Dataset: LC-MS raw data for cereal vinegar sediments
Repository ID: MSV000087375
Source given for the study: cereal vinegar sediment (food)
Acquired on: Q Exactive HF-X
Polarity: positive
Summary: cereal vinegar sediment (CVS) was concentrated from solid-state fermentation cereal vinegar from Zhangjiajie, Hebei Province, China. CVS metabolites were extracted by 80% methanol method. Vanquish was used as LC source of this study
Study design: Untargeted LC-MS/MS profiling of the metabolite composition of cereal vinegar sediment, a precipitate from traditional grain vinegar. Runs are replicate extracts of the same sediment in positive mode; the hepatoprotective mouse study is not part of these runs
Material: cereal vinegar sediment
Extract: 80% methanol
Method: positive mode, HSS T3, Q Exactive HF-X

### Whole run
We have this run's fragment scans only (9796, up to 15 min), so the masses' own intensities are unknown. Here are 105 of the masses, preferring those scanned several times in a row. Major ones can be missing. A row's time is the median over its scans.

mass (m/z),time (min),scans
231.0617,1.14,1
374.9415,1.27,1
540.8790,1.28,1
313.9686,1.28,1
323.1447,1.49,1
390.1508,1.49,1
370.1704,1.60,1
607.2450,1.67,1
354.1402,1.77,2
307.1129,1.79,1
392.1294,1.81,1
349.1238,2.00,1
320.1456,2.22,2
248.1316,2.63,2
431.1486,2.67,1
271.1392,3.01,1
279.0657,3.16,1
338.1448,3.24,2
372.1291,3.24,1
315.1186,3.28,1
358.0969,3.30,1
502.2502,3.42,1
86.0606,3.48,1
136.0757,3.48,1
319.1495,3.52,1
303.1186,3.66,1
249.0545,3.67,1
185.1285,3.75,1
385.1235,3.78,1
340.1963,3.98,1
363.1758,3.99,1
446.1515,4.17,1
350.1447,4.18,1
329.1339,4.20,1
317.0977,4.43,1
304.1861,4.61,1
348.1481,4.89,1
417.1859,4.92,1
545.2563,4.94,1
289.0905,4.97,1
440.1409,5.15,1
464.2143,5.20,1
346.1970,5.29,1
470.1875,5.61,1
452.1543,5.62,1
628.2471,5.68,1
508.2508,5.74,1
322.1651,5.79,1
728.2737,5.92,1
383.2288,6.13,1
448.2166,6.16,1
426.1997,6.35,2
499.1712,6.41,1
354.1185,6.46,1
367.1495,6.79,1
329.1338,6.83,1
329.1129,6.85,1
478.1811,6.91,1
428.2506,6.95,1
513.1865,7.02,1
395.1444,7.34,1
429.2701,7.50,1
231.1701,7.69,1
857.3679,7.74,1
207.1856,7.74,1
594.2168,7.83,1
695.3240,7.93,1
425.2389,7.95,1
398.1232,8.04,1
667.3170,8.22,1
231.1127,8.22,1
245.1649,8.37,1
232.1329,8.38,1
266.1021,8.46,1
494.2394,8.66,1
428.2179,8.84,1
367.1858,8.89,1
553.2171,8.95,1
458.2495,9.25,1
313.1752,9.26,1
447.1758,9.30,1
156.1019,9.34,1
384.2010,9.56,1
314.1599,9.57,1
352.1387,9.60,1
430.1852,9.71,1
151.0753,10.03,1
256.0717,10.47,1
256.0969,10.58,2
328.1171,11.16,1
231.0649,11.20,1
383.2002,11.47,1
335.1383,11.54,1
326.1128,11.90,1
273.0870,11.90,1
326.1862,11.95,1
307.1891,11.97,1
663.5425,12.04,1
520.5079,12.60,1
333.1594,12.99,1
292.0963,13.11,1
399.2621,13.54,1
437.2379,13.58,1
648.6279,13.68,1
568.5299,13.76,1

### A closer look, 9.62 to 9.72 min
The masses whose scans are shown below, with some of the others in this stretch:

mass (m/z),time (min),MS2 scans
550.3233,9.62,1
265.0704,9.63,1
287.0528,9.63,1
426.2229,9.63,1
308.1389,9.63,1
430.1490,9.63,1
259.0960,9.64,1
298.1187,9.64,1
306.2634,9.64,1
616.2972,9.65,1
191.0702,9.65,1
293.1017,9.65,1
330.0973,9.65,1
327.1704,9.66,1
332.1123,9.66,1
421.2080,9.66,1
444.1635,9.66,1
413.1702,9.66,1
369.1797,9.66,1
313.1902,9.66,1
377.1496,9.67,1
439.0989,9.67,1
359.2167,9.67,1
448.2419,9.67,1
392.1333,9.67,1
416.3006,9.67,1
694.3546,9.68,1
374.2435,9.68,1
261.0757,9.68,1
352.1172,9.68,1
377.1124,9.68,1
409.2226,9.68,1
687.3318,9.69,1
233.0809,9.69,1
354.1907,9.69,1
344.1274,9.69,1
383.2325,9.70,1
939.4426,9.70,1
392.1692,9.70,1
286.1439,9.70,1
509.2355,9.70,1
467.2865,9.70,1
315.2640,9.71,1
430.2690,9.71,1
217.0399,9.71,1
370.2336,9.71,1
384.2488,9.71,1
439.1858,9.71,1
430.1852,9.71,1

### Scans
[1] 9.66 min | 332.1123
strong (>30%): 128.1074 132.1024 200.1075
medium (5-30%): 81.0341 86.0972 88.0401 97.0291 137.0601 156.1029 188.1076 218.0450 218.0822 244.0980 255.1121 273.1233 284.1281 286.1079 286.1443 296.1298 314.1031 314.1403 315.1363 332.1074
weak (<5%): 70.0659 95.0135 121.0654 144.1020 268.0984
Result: Assigned product ions: 200.1075 C13H14NO+, 188.1076 C12H14NO+, 97.0291 C5H5O2+, 86.0972 C5H12N+. Likely formula C17H17NO6 ([M+H]+, ion C17H18NO6+). Confidence 0.84.

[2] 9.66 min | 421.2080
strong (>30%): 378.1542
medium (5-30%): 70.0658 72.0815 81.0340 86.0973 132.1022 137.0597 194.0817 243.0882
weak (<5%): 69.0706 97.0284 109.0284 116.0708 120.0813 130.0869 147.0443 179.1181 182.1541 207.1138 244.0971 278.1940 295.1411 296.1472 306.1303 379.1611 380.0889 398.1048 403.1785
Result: Tentative formulas, best first: C20H29N4O6+ 0.14. Small ions: 132.1022 C6H14NO2+, 86.0973 C5H12N+, 81.0340 C5H5O+, 72.0815 C4H10N+, 70.0658 C4H8N+. Commonly read as 86.0973 (leucine or isoleucine immonium), though other structures fit.

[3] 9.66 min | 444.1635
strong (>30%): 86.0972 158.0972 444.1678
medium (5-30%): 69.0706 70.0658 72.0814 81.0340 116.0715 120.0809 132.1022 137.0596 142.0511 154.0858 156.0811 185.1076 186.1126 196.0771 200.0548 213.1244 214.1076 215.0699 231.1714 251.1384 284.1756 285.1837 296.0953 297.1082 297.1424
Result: Small ions: 158.0972 C11H12N+, 120.0809 C8H10N+, 86.0972 C5H12N+, 72.0814 C4H10N+, 70.0658 C4H8N+. Commonly read as 86.0972 (leucine or isoleucine immonium), 70.0658 (proline immonium), though other structures fit.

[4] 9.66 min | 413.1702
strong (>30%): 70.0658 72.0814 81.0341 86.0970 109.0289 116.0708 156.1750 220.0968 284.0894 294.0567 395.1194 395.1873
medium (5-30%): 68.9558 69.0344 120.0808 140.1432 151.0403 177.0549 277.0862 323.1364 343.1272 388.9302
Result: Tentative formulas, best first: C14H29N4O8S+ 0.08. Small ions: 156.1750 C10H22N+, 86.0970 C5H12N+, 81.0341 C5H5O+, 72.0814 C4H10N+, 70.0658 C4H8N+. Commonly read as 86.0970 (leucine or isoleucine immonium), 70.0658 (proline immonium), though other structures fit.

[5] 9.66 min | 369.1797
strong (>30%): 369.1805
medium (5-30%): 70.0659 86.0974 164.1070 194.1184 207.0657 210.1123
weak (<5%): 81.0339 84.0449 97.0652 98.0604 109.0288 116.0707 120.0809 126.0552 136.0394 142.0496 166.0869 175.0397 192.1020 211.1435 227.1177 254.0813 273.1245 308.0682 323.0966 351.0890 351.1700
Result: Mass differences fit H2O to 351.1700. Small ions: 126.0552 C6H8NO2+, 116.0707 C5H10NO2+, 86.0974 C5H12N+, 84.0449 C4H6NO+, 70.0659 C4H8N+. Commonly read as 86.0974 (leucine or isoleucine immonium), 84.0449 (glutamate or glutamine fragment), 70.0659 (proline immonium), though other structures fit.

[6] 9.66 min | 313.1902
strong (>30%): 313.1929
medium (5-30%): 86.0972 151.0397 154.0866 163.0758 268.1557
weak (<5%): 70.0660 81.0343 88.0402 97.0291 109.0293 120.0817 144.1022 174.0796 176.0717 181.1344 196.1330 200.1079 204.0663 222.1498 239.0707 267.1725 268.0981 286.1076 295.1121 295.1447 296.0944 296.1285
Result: Small ions: 154.0866 C8H12NO2+, 109.0293 C6H5O2+, 97.0291 C5H5O2+, 86.0972 C5H12N+, 81.0343 C5H5O+. Commonly read as 86.0972 (leucine or isoleucine immonium), though other structures fit.

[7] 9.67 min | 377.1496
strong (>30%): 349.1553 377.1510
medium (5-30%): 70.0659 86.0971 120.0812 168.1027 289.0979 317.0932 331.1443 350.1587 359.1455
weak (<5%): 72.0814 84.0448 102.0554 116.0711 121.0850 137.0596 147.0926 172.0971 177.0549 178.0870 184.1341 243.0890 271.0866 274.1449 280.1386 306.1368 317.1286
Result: Assigned product ions: 349.1553 C21H21N2O3+, 317.0932 C19H13N2O3+, 289.0979 C18H13N2O2+, 70.0659 C4H8N+. Formula C22H20N2O4 ([M+H]+), rings plus double bonds: 14. No structure assigned.

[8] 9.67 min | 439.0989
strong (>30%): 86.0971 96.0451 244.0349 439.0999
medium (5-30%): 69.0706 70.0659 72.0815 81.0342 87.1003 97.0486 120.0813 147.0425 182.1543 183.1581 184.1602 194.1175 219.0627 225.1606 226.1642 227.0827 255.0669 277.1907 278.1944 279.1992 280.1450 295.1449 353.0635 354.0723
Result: Tentative formulas, best first: C21H25BrN2NaO2+ 0.10. Small ions: 96.0451 C5H6NO+, 86.0971 C5H12N+, 81.0342 C5H5O+, 72.0815 C4H10N+, 70.0659 C4H8N+. Commonly read as 86.0971 (leucine or isoleucine immonium), 70.0659 (proline immonium), though other structures fit.

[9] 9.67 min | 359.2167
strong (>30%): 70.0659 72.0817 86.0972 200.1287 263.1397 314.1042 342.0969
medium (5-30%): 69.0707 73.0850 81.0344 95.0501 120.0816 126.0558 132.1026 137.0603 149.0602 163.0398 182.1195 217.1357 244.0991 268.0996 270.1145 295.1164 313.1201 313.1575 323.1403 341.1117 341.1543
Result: Tentative formulas, best first: C17H31N2O6+ 0.20. Small ions: 126.0558 C6H8NO2+, 86.0972 C5H12N+, 81.0344 C5H5O+, 72.0817 C4H10N+, 70.0659 C4H8N+. Commonly read as 86.0972 (leucine or isoleucine immonium), 70.0659 (proline immonium), though other structures fit.

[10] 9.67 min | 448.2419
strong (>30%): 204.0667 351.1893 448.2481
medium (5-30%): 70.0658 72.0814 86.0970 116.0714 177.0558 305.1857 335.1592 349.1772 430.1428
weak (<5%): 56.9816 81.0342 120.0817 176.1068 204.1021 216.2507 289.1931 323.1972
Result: Tentative formulas, best first: C21H35N3NaO6+ 0.21. Small ions: 120.0817 C8H10N+, 116.0714 C5H10NO2+, 86.0970 C5H12N+, 72.0814 C4H10N+, 70.0658 C4H8N+. Commonly read as 86.0970 (leucine or isoleucine immonium), 70.0658 (proline immonium), though other structures fit.

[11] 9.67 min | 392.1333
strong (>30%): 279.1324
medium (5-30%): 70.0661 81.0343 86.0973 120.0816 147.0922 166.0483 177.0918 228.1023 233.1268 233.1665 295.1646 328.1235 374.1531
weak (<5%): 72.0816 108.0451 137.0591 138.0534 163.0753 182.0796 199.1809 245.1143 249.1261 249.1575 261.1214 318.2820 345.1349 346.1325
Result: Small ions: 147.0922 C9H11N2+, 120.0816 C8H10N+, 86.0973 C5H12N+, 81.0343 C5H5O+, 70.0661 C4H8N+. Commonly read as 86.0973 (leucine or isoleucine immonium), 70.0661 (proline immonium), though other structures fit.

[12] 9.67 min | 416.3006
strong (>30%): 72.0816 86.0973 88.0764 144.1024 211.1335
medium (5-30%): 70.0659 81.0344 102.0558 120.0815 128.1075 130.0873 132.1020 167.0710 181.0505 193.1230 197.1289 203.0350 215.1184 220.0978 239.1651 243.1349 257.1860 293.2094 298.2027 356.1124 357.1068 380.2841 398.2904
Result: Likely formula C22H41NO6 ([M+H]+, ion C22H42NO6+). Confidence 0.83.

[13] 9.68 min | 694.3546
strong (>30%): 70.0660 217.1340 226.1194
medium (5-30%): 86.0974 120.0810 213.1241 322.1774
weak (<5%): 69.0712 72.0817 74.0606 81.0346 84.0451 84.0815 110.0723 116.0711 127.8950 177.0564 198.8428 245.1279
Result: Small ions: 120.0810 C8H10N+, 86.0974 C5H12N+, 70.0660 C4H8N+. Commonly read as 70.0660 (proline immonium), though other structures fit.

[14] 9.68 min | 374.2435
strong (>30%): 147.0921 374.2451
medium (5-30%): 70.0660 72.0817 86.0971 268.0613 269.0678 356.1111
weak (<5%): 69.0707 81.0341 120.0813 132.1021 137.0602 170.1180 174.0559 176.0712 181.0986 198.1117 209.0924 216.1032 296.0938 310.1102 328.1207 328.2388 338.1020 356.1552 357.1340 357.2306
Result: Ion formula probably C21H32N3O3+. Another ion of the same compound would help confirm this. Confidence 0.63.

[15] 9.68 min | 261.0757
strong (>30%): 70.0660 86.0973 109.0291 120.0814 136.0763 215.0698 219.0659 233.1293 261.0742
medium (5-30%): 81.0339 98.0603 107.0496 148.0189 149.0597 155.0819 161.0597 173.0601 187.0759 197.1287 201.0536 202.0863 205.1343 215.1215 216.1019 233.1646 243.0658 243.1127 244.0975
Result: Mass differences fit H2O to 243.0658, C2H2O to 219.0659, C2H2O3 to 187.0759. Small ions: 109.0291 C6H5O2+, 107.0496 C7H7O+, 86.0973 C5H12N+, 81.0339 C5H5O+, 70.0660 C4H8N+. Commonly read as 86.0973 (leucine or isoleucine immonium), 70.0660 (proline immonium), though other structures fit.

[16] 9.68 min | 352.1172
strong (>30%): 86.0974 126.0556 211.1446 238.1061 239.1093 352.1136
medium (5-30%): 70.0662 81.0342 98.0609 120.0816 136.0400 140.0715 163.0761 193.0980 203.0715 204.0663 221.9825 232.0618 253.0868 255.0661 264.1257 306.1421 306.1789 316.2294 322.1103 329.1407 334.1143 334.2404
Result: Tentative formulas, best first: C12H22N3O7S+ 0.69. The first would be C12H21N3O7S as [M+H]+. Small ions: 140.0715 C7H10NO2+, 126.0556 C6H8NO2+, 98.0609 C5H8NO+, 86.0974 C5H12N+, 81.0342 C5H5O+. Commonly read as 86.0974 (leucine or isoleucine immonium), though other structures fit.

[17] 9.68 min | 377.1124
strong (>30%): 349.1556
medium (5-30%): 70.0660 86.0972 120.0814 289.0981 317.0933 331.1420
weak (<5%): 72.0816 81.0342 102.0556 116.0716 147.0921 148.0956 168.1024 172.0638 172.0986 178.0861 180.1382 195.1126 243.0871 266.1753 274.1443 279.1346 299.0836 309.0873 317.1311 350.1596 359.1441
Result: Ion formula probably C21H17N2O5+. A better scan would help confirm this.

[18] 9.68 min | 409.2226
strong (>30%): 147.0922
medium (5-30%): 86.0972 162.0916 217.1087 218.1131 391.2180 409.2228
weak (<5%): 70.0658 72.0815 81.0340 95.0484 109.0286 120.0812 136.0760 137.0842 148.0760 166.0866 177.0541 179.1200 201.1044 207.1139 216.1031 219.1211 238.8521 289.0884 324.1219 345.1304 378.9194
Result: Ion formula probably C22H33O7+. This spectrum alone may not be enough to confirm it. Much of the strong signal is not assigned to this ion.

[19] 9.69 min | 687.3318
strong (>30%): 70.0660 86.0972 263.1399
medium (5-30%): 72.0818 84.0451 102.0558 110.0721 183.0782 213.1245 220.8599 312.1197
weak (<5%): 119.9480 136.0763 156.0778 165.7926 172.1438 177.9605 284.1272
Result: Fragment formulas: 263.1399 C14H19N2O3+, 102.0558 C4H8NO2+, 86.0972 C5H12N+, 70.0660 C4H8N+. Ion formula probably C33H47N6O10+. Confidence 0.76. Likely class: Polypeptides.

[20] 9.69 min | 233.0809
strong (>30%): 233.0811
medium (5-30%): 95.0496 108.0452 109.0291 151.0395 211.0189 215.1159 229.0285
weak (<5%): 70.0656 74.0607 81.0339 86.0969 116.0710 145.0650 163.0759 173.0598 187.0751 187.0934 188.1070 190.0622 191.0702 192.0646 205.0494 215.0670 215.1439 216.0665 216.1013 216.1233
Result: Mass differences fit C2H2O to 191.0702, C2H4O2 to 173.0598. Small ions: 109.0291 C6H5O2+, 108.0452 C6H6NO+, 95.0496 C6H7O+, 81.0339 C5H5O+, 70.0656 C4H8N+. Commonly read as 70.0656 (proline immonium), though other structures fit.

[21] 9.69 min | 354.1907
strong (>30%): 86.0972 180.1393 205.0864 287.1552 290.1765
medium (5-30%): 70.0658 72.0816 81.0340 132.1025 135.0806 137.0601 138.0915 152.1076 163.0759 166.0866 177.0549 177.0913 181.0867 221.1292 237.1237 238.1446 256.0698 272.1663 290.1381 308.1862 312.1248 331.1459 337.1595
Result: Fragments: 290.1765 C17H24NO3+, 205.0864 C12H13O3+, 180.1393 C11H18NO+, 86.0972 C5H12N+. Likely formula C18H27NO6 ([M+H]+, ion C18H28NO6+). Confidence 0.96. Likely class: Carboxylic acids and derivatives.

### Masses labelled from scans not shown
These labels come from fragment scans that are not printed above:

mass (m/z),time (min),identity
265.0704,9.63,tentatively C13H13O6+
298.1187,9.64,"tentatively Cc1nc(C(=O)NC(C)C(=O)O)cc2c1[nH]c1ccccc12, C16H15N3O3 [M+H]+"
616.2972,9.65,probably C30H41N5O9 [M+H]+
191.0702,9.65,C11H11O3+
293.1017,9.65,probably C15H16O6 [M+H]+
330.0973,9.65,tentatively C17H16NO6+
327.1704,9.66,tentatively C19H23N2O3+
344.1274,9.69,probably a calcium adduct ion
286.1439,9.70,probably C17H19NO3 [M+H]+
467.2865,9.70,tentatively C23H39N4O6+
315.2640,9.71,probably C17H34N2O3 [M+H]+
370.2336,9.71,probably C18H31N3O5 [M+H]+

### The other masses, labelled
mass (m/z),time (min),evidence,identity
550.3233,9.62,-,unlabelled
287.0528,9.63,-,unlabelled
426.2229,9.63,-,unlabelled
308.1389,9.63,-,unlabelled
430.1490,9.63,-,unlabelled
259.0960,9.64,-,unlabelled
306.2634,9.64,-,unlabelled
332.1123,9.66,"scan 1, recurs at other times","probably C17H17NO6 [M+H]+ (perhaps background, or a peak's tail)"
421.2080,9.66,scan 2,unlabelled
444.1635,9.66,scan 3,unlabelled
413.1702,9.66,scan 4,unlabelled
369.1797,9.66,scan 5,unlabelled
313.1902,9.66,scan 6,unlabelled
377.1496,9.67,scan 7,probably C22H20N2O4 [M+H]+
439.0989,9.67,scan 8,unlabelled
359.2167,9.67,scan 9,unlabelled
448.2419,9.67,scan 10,unlabelled
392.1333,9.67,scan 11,unlabelled
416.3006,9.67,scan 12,probably C22H41NO6 [M+H]+
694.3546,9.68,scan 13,unlabelled
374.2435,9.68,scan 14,tentatively C21H32N3O3+
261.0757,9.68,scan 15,unlabelled
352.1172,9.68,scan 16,unlabelled
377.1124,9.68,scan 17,tentatively C21H17N2O5+
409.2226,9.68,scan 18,tentatively C22H33O7+ (the spectrum may be mixed)
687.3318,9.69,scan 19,tentatively C33H47N6O10+
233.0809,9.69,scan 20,unlabelled
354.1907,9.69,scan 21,probably C18H27NO6 [M+H]+
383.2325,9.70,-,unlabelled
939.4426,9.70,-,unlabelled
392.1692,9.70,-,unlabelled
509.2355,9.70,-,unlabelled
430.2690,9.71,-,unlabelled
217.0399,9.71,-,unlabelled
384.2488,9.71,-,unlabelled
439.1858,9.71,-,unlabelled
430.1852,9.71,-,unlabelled